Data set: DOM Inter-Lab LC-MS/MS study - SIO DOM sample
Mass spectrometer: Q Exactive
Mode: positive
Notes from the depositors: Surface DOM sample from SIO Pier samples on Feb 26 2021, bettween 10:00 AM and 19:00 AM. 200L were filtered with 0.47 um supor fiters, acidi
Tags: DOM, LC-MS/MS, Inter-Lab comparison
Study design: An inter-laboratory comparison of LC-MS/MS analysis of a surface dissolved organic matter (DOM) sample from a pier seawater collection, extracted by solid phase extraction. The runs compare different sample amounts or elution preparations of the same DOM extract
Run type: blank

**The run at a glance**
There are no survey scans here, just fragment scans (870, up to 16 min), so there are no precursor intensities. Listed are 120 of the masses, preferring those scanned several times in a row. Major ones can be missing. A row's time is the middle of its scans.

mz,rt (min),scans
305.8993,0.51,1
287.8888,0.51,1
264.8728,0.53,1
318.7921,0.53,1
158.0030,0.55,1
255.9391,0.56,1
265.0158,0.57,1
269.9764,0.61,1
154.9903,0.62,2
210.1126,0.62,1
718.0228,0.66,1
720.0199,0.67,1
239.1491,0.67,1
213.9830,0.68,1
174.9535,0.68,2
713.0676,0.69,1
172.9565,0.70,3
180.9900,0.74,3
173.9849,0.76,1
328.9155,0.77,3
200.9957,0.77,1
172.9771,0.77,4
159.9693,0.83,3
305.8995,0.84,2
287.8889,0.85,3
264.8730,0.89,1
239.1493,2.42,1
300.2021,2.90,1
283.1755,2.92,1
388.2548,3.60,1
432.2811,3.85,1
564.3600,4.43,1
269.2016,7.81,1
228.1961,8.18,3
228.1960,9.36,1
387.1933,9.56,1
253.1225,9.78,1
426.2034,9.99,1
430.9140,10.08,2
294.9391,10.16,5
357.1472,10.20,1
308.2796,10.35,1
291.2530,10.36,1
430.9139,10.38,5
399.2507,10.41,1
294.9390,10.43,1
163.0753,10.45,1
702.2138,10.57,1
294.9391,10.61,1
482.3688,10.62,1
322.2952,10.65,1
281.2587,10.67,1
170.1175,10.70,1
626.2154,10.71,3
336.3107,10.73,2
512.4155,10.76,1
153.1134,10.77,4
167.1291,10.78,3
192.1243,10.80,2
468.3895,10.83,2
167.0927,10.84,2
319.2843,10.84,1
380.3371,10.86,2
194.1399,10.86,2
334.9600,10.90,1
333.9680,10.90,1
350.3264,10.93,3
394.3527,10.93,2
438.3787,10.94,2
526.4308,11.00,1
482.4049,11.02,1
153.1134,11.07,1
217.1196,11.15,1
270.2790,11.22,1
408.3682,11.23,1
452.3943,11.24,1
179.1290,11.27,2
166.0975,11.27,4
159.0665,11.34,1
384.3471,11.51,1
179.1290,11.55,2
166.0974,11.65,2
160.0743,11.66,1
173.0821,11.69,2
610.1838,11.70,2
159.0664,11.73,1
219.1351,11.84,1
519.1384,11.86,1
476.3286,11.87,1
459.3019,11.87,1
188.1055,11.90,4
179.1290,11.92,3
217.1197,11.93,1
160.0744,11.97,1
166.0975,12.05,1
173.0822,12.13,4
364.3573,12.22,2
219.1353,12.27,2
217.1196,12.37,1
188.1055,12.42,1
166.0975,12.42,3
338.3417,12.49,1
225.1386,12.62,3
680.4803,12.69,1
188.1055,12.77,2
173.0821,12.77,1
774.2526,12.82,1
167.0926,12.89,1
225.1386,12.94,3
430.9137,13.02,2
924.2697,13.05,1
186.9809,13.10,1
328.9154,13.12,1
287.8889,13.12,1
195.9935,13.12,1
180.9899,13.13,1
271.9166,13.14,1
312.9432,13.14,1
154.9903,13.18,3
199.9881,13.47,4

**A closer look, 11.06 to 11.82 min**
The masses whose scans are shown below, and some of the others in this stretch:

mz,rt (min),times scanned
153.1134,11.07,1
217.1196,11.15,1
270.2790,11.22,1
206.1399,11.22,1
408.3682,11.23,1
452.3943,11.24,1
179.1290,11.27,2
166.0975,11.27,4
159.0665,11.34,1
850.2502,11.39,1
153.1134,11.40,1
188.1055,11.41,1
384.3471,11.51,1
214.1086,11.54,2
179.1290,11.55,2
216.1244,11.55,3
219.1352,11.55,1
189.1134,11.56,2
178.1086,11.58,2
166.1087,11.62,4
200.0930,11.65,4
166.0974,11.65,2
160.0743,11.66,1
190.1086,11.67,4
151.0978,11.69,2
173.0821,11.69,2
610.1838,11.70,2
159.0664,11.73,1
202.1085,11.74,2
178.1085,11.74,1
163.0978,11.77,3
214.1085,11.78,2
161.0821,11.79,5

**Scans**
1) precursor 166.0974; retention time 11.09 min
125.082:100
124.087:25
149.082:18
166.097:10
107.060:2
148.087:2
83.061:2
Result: Likely formula C8H11N3O ([M+H]+, ion C8H12N3O+).

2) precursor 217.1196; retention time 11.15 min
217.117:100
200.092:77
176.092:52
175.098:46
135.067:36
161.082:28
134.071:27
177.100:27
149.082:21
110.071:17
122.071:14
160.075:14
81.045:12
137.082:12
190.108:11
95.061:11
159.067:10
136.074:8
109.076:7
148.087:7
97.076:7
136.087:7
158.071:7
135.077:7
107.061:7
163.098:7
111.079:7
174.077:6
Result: Formula candidates: C10H13N6+ 0.74; C9H17N2O4+ 0.18. Assuming C10H13N6+: assigned ions: 200.092 C10H10N5+, 190.108 C9H12N5+, 176.092 C8H10N5+, 175.098 C9H11N4+, 174.077 C8H8N5+, 163.098 C8H11N4+, 161.082 C8H9N4+, 159.067 C8H7N4+, 158.071 C9H8N3+, 149.082 C7H9N4+, 148.087 C8H10N3+, 137.082 C6H9N4+, 136.087 C7H10N3+, 135.067 C6H7N4+, 134.071 C7H8N3+, 122.071 C6H8N3+, 110.071 C5H8N3+, 109.076 C6H9N2+, 107.061 C6H7N2+, 97.076 C5H9N2+, 95.061 C5H7N2+, 81.045 C4H5N2+. Neutral losses: NH3 to 200.092, HCN to 190.108.

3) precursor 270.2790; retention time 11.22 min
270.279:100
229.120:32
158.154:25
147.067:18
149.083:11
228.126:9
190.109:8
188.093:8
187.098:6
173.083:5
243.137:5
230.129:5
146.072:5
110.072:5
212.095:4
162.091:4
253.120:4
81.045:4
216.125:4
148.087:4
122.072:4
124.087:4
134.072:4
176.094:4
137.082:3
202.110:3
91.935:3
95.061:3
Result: Unknown.

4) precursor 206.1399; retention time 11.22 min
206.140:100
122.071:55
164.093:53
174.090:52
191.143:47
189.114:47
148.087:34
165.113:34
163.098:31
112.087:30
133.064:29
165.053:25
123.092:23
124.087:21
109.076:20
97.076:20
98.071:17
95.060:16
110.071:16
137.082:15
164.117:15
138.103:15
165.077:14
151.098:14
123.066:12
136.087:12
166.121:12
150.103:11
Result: Best ion formula, uncertain: C10H16N5+. Another ion of the same compound would help confirm this. Estimated probability 0.86.
Peaks: 95.060 C5H7N2+ | 97.076 C5H9N2+ | 98.071 C4H8N3+ | 109.076 C6H9N2+ (C4H7N3 lost) | 110.071 C5H8N3+ (C5H8N2 lost) | 112.087 C5H10N3+ (C5H6N2 lost) | 122.071 C6H8N3+ (C4H8N2 lost) | 123.066 C5H7N4+ (C5H9N lost) | 123.092 C7H11N2+ (C3H5N3 lost) | 124.087 C6H10N3+ (C4H6N2 lost) | 133.064 C7H7N3+• | 136.087 C7H10N3+ (C3H6N2 lost) | 137.082 C6H9N4+ (C4H7N lost) | 138.103 C7H12N3+ (C3H4N2 lost) | 148.087 C8H10N3+ (C2H6N2 lost) | 150.103 C8H12N3+ (C2H4N2 lost) | 151.098 C7H11N4+ (C3H5N lost) | 163.098 C8H11N4+ (C2H5N lost) | 164.093 C7H10N5+ (C3H6 lost) | 165.113 C8H13N4+ (C2H3N lost) | 166.121 C8H14N4+• | 174.090 C9H10N4+• | 189.114 C10H13N4+ (NH3 lost) | 206.140 C10H16N5+ precursor

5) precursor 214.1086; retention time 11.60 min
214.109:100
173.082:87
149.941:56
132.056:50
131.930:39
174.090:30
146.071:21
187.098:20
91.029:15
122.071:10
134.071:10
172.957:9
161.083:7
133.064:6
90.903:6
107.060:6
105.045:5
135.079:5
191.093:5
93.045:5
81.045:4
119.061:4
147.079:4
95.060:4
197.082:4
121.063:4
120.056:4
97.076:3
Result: Composition C11H12N5+; not identified further. Estimated probability 1.00.
Peaks: 81.045 C4H5N2+ | 91.029 C5H3N2+ | 93.045 C5H5N2+ | 95.060 C5H7N2+ | 105.045 C6H5N2+ | 107.060 C6H7N2+ | 119.061 C7H7N2+ (C4H5N3 lost) | 120.056 C6H6N3+ (C5H6N2 lost) | 122.071 C6H8N3+ (C5H4N2 lost) | 132.056 C7H6N3+ (C4H6N2 lost) | 134.071 C7H8N3+ (C4H4N2 lost) | 146.071 C8H8N3+ (C3H4N2 lost) | 161.083 C8H9N4+ (C3H3N lost) | 173.082 C9H9N4+ (C2H3N lost) | 174.090 C9H10N4+• | 187.098 C10H11N4+ (HCN lost) | 197.082 C11H9N4+ (NH3 lost) | 214.109 C11H12N5+ precursor

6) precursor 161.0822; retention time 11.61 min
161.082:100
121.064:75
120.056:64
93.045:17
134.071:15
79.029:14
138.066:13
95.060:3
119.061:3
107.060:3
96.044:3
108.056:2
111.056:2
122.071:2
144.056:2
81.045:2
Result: Composition C8H9N4+; not identified further. Estimated probability 1.00.
Peaks: 79.029 C4H3N2+ (C4H6N2 lost) | 93.045 C5H5N2+ (C3H4N2 lost) | 95.060 C5H7N2+ (C3H2N2 lost) | 107.060 C6H7N2+ (C2H2N2 lost) | 119.061 C7H7N2+ (CH2N2 lost) | 120.056 C6H6N3+ (C2H3N lost) | 121.064 C6H7N3+• | 134.071 C7H8N3+ (HCN lost) | 161.082 C8H9N4+ precursor

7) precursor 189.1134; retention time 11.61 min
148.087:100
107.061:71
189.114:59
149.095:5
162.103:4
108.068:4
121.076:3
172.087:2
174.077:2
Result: Composition C10H13N4+; not identified further. Estimated probability 0.99.
Peaks: 107.061 C6H7N2+ (C4H6N2 lost) | 148.087 C8H10N3+ (C2H3N lost) | 189.114 C10H13N4+ precursor

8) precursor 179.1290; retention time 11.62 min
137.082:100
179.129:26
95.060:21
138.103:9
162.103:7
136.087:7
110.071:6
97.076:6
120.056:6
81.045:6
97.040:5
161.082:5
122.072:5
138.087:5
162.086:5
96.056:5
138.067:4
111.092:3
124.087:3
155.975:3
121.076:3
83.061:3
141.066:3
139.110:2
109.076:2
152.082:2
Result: Composition C9H15N4+; not identified further. Estimated probability 0.99.
Peaks: 81.045 C4H5N2+ (C5H10N2 lost) | 95.060 C5H7N2+ (C4H8N2 lost) | 96.056 C4H6N3+ (C5H9N lost) | 97.076 C5H9N2+ (C4H6N2 lost) | 110.071 C5H8N3+ (C4H7N lost) | 120.056 C6H6N3+ (C3H9N lost) | 122.072 C6H8N3+ (C3H7N lost) | 136.087 C7H10N3+ (C2H5N lost) | 137.082 C6H9N4+ (C3H6 lost) | 138.103 C7H12N3+ (C2H3N lost) | 162.103 C9H12N3+ (NH3 lost) | 179.129 C9H15N4+ precursor

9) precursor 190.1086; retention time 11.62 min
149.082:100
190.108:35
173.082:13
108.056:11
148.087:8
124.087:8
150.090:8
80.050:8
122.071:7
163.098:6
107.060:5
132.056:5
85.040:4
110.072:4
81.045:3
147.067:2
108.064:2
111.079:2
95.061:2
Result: Composition C9H12N5+; not identified further. Estimated probability 0.99.
Peaks: 80.050 C5H6N+ | 107.060 C6H7N2+ (C3H5N3 lost) | 108.056 C5H6N3+ (C4H6N2 lost) | 122.071 C6H8N3+ (C3H4N2 lost) | 124.087 C6H10N3+ (C3H2N2 lost) | 132.056 C7H6N3+ (C2H6N2 lost) | 148.087 C8H10N3+ (CH2N2 lost) | 149.082 C7H9N4+ (C2H3N lost) | 163.098 C8H11N4+ (HCN lost) | 173.082 C9H9N4+ (NH3 lost) | 190.108 C9H12N5+ precursor

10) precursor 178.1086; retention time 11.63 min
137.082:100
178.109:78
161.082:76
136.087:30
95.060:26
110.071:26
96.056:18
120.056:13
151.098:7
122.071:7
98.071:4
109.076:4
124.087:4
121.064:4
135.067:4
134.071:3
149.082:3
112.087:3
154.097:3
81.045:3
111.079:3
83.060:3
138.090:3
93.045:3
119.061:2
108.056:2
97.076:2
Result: Composition C8H12N5+; not identified further. Estimated probability 1.00.
Peaks: 95.060 C5H7N2+ (C3H5N3 lost) | 96.056 C4H6N3+ (C4H6N2 lost) | 98.071 C4H8N3+ (C4H4N2 lost) | 109.076 C6H9N2+ (C2H3N3 lost) | 110.071 C5H8N3+ (C3H4N2 lost) | 120.056 C6H6N3+ (C2H6N2 lost) | 122.071 C6H8N3+ (C2H4N2 lost) | 124.087 C6H10N3+ (C2H2N2 lost) | 136.087 C7H10N3+ (CH2N2 lost) | 137.082 C6H9N4+ (C2H3N lost) | 151.098 C7H11N4+ (HCN lost) | 161.082 C8H9N4+ (NH3 lost) | 178.109 C8H12N5+ precursor

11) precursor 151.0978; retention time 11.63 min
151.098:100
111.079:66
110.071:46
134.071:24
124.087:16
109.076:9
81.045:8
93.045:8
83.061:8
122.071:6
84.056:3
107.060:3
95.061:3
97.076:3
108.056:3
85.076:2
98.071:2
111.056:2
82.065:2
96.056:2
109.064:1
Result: Composition C7H11N4+; not identified further. Estimated probability 0.99.
Peaks: 81.045 C4H5N2+ (C3H6N2 lost) | 83.061 C4H7N2+ (C3H4N2 lost) | 84.056 C3H6N3+ (C4H5N lost) | 93.045 C5H5N2+ (C2H6N2 lost) | 109.076 C6H9N2+ (CH2N2 lost) | 110.071 C5H8N3+ (C2H3N lost) | 122.071 C6H8N3+ (CH3N lost) | 124.087 C6H10N3+ (HCN lost) | 134.071 C7H8N3+ (NH3 lost) | 151.098 C7H11N4+ precursor

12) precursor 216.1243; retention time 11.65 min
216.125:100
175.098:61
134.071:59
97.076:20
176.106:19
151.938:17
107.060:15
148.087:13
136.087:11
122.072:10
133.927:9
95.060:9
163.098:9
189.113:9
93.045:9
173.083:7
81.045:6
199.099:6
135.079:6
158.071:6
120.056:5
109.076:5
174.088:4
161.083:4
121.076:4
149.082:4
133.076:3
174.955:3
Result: Composition C11H14N5+; not identified further. Estimated probability 0.91.
Peaks: 81.045 C4H5N2+ | 93.045 C5H5N2+ | 95.060 C5H7N2+ | 97.076 C5H9N2+ | 107.060 C6H7N2+ | 109.076 C6H9N2+ | 120.056 C6H6N3+ (C5H8N2 lost) | 121.076 C7H9N2+ (C4H5N3 lost) | 122.072 C6H8N3+ (C5H6N2 lost) | 133.076 C8H9N2+ (C3H5N3 lost) | 134.071 C7H8N3+ (C4H6N2 lost) | 136.087 C7H10N3+ (C4H4N2 lost) | 148.087 C8H10N3+ (C3H4N2 lost) | 149.082 C7H9N4+ (C4H5N lost) | 158.071 C9H8N3+ (C2H6N2 lost) | 161.083 C8H9N4+ (C3H5N lost) | 163.098 C8H11N4+ (C3H3N lost) | 173.083 C9H9N4+ (C2H5N lost) | 175.098 C9H11N4+ (C2H3N lost) | 176.106 C9H12N4+• | 189.113 C10H13N4+ (HCN lost) | 199.099 C11H11N4+ (NH3 lost) | 216.125 C11H14N5+ precursor

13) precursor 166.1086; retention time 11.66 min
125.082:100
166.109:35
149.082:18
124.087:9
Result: Composition C7H12N5+; not identified further. Estimated probability 1.00.
Peaks: 124.087 C6H10N3+ (CH2N2 lost) | 125.082 C5H9N4+ (C2H3N lost) | 149.082 C7H9N4+ (NH3 lost) | 166.109 C7H12N5+ precursor

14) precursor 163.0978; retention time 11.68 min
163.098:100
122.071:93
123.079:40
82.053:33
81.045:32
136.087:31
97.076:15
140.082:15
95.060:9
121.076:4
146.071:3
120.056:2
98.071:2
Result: Composition C8H11N4+; not identified further. Estimated probability 1.00.
Peaks: 81.045 C4H5N2+ (C4H6N2 lost) | 95.060 C5H7N2+ (C3H4N2 lost) | 97.076 C5H9N2+ (C3H2N2 lost) | 121.076 C7H9N2+ (CH2N2 lost) | 122.071 C6H8N3+ (C2H3N lost) | 123.079 C6H9N3+• | 136.087 C7H10N3+ (HCN lost) | 163.098 C8H11N4+ precursor

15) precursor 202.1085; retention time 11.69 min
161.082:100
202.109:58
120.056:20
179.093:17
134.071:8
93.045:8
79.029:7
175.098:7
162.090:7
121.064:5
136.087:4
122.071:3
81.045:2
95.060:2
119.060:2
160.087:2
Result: Composition C10H12N5+; not identified further. Estimated probability 0.99.
Peaks: 79.029 C4H3N2+ | 93.045 C5H5N2+ | 120.056 C6H6N3+ (C4H6N2 lost) | 134.071 C7H8N3+ (C3H4N2 lost) | 136.087 C7H10N3+ (C3H2N2 lost) | 161.082 C8H9N4+ (C2H3N lost) | 175.098 C9H11N4+ (HCN lost) | 202.109 C10H12N5+ precursor

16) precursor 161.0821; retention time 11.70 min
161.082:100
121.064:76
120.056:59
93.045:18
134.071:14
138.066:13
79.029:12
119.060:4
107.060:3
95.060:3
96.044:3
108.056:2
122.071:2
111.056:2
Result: Composition C8H9N4+; not identified further. Estimated probability 1.00.
Peaks: 79.029 C4H3N2+ (C4H6N2 lost) | 93.045 C5H5N2+ (C3H4N2 lost) | 107.060 C6H7N2+ (C2H2N2 lost) | 119.060 C7H7N2+ (CH2N2 lost) | 120.056 C6H6N3+ (C2H3N lost) | 121.064 C6H7N3+• | 134.071 C7H8N3+ (HCN lost) | 161.082 C8H9N4+ precursor

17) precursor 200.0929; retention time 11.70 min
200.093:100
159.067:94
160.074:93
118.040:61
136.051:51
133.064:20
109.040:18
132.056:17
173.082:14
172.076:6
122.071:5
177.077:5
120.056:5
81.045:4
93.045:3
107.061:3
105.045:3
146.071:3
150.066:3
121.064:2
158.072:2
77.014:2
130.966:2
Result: Composition C10H10N5+; not identified further. Estimated probability 0.93.
Peaks: 81.045 C4H5N2+ | 118.040 C6H4N3+ (C4H6N2 lost) | 120.056 C6H6N3+ (C4H4N2 lost) | 122.071 C6H8N3+ (C4H2N2 lost) | 132.056 C7H6N3+ (C3H4N2 lost) | 133.064 C7H7N3+• | 159.067 C8H7N4+ (C2H3N lost) | 160.074 C8H8N4+• | 173.082 C9H9N4+ (HCN lost) | 200.093 C10H10N5+ precursor

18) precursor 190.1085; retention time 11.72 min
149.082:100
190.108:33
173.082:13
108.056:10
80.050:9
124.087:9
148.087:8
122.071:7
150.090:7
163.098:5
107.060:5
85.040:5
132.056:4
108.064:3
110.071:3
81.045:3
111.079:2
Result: Composition C9H12N5+; not identified further. Estimated probability 0.99.
Peaks: 80.050 C5H6N+ | 107.060 C6H7N2+ (C3H5N3 lost) | 108.056 C5H6N3+ (C4H6N2 lost) | 122.071 C6H8N3+ (C3H4N2 lost) | 124.087 C6H10N3+ (C3H2N2 lost) | 148.087 C8H10N3+ (CH2N2 lost) | 149.082 C7H9N4+ (C2H3N lost) | 163.098 C8H11N4+ (HCN lost) | 173.082 C9H9N4+ (NH3 lost) | 190.108 C9H12N5+ precursor

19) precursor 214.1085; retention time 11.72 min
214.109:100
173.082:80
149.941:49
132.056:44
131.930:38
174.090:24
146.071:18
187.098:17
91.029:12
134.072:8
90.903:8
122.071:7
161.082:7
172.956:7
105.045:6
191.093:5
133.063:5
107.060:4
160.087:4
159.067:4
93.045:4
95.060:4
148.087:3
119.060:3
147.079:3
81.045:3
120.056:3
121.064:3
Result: Composition C11H12N5+; not identified further. Estimated probability 1.00.
Peaks: 81.045 C4H5N2+ | 91.029 C5H3N2+ | 93.045 C5H5N2+ | 95.060 C5H7N2+ | 105.045 C6H5N2+ | 107.060 C6H7N2+ | 119.060 C7H7N2+ (C4H5N3 lost) | 122.071 C6H8N3+ (C5H4N2 lost) | 132.056 C7H6N3+ (C4H6N2 lost) | 134.072 C7H8N3+ (C4H4N2 lost) | 146.071 C8H8N3+ (C3H4N2 lost) | 148.087 C8H10N3+ (C3H2N2 lost) | 159.067 C8H7N4+ (C3H5N lost) | 160.087 C9H10N3+ (C2H2N2 lost) | 161.082 C8H9N4+ (C3H3N lost) | 173.082 C9H9N4+ (C2H3N lost) | 174.090 C9H10N4+• | 187.098 C10H11N4+ (HCN lost) | 214.109 C11H12N5+ precursor

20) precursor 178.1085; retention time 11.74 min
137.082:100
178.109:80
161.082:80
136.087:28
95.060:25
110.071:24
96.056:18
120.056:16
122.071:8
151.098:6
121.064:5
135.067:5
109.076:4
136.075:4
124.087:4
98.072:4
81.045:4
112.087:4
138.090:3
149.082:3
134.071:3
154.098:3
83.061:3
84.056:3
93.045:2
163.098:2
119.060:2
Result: Composition C8H12N5+; not identified further. Estimated probability 1.00.
Peaks: 95.060 C5H7N2+ (C3H5N3 lost) | 96.056 C4H6N3+ (C4H6N2 lost) | 109.076 C6H9N2+ (C2H3N3 lost) | 110.071 C5H8N3+ (C3H4N2 lost) | 120.056 C6H6N3+ (C2H6N2 lost) | 122.071 C6H8N3+ (C2H4N2 lost) | 124.087 C6H10N3+ (C2H2N2 lost) | 135.067 C6H7N4+ (C2H5N lost) | 136.087 C7H10N3+ (CH2N2 lost) | 137.082 C6H9N4+ (C2H3N lost) | 151.098 C7H11N4+ (HCN lost) | 161.082 C8H9N4+ (NH3 lost) | 178.109 C8H12N5+ precursor

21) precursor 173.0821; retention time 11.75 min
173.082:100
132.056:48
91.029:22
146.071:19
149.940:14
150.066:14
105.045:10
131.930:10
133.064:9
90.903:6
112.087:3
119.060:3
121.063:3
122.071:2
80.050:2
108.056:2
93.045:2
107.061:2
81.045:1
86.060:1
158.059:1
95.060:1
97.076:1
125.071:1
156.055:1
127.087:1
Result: Composition C9H9N4+; not identified further. Estimated probability 0.93.
Peaks: 80.050 C5H6N+ (C4H3N3 lost) | 91.029 C5H3N2+ (C4H6N2 lost) | 105.045 C6H5N2+ (C3H4N2 lost) | 108.056 C5H6N3+ (C4H3N lost) | 119.060 C7H7N2+ (C2H2N2 lost) | 132.056 C7H6N3+ (C2H3N lost) | 133.064 C7H7N3+• | 146.071 C8H8N3+ (HCN lost) | 173.082 C9H9N4+ precursor

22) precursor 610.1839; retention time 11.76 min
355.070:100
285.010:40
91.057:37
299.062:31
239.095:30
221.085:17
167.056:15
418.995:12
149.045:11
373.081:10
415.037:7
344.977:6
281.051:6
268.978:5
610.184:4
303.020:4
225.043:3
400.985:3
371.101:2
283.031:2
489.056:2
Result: Reads as siloxane background ion. Estimated probability 0.95.

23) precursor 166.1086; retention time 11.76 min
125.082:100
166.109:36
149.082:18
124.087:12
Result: Composition C7H12N5+; not identified further. Estimated probability 1.00.
Peaks: 124.087 C6H10N3+ (CH2N2 lost) | 125.082 C5H9N4+ (C2H3N lost) | 149.082 C7H9N4+ (NH3 lost) | 166.109 C7H12N5+ precursor

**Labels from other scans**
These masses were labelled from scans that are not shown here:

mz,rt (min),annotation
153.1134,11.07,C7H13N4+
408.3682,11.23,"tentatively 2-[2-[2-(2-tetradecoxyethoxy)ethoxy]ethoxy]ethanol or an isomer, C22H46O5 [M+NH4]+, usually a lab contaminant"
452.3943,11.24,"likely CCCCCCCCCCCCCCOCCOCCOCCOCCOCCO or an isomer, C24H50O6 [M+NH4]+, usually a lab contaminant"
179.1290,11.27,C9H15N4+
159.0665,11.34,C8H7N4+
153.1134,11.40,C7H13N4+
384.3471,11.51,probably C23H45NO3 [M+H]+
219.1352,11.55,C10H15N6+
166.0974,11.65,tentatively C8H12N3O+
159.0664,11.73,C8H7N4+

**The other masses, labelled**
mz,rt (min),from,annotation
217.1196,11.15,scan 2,no label
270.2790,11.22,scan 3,no label
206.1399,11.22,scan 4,tentatively C10H16N5+
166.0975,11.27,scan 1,probably C8H11N3O [M+H]+
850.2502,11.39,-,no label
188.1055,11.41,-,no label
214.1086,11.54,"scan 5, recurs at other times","C11H12N5+ (perhaps background, or a peak's tail)"
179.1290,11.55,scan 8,C9H15N4+
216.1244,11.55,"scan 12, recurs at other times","C11H14N5+ (perhaps background, or a peak's tail)"
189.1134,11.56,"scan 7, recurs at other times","C10H13N4+ (perhaps background, or a peak's tail)"
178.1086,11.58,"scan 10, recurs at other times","C8H12N5+ (perhaps background, or a peak's tail)"
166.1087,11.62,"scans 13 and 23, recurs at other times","C7H12N5+ (perhaps background, or a peak's tail)"
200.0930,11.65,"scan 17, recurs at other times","C10H10N5+ (perhaps background, or a peak's tail)"
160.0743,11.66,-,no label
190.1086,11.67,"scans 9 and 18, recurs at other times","C9H12N5+ (perhaps background, or a peak's tail)"
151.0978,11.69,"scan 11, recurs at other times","C7H11N4+ (perhaps background, or a peak's tail)"
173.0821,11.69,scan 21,C9H9N4+
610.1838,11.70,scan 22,probably a siloxane background ion
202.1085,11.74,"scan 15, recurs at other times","C10H12N5+ (perhaps background, or a peak's tail)"
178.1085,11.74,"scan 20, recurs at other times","C8H12N5+ (perhaps background, or a peak's tail)"
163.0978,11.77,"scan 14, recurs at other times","C8H11N4+ (perhaps background, or a peak's tail)"
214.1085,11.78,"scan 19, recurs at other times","C11H12N5+ (perhaps background, or a peak's tail)"
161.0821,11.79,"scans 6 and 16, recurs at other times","C8H9N4+ (perhaps background, or a peak's tail)"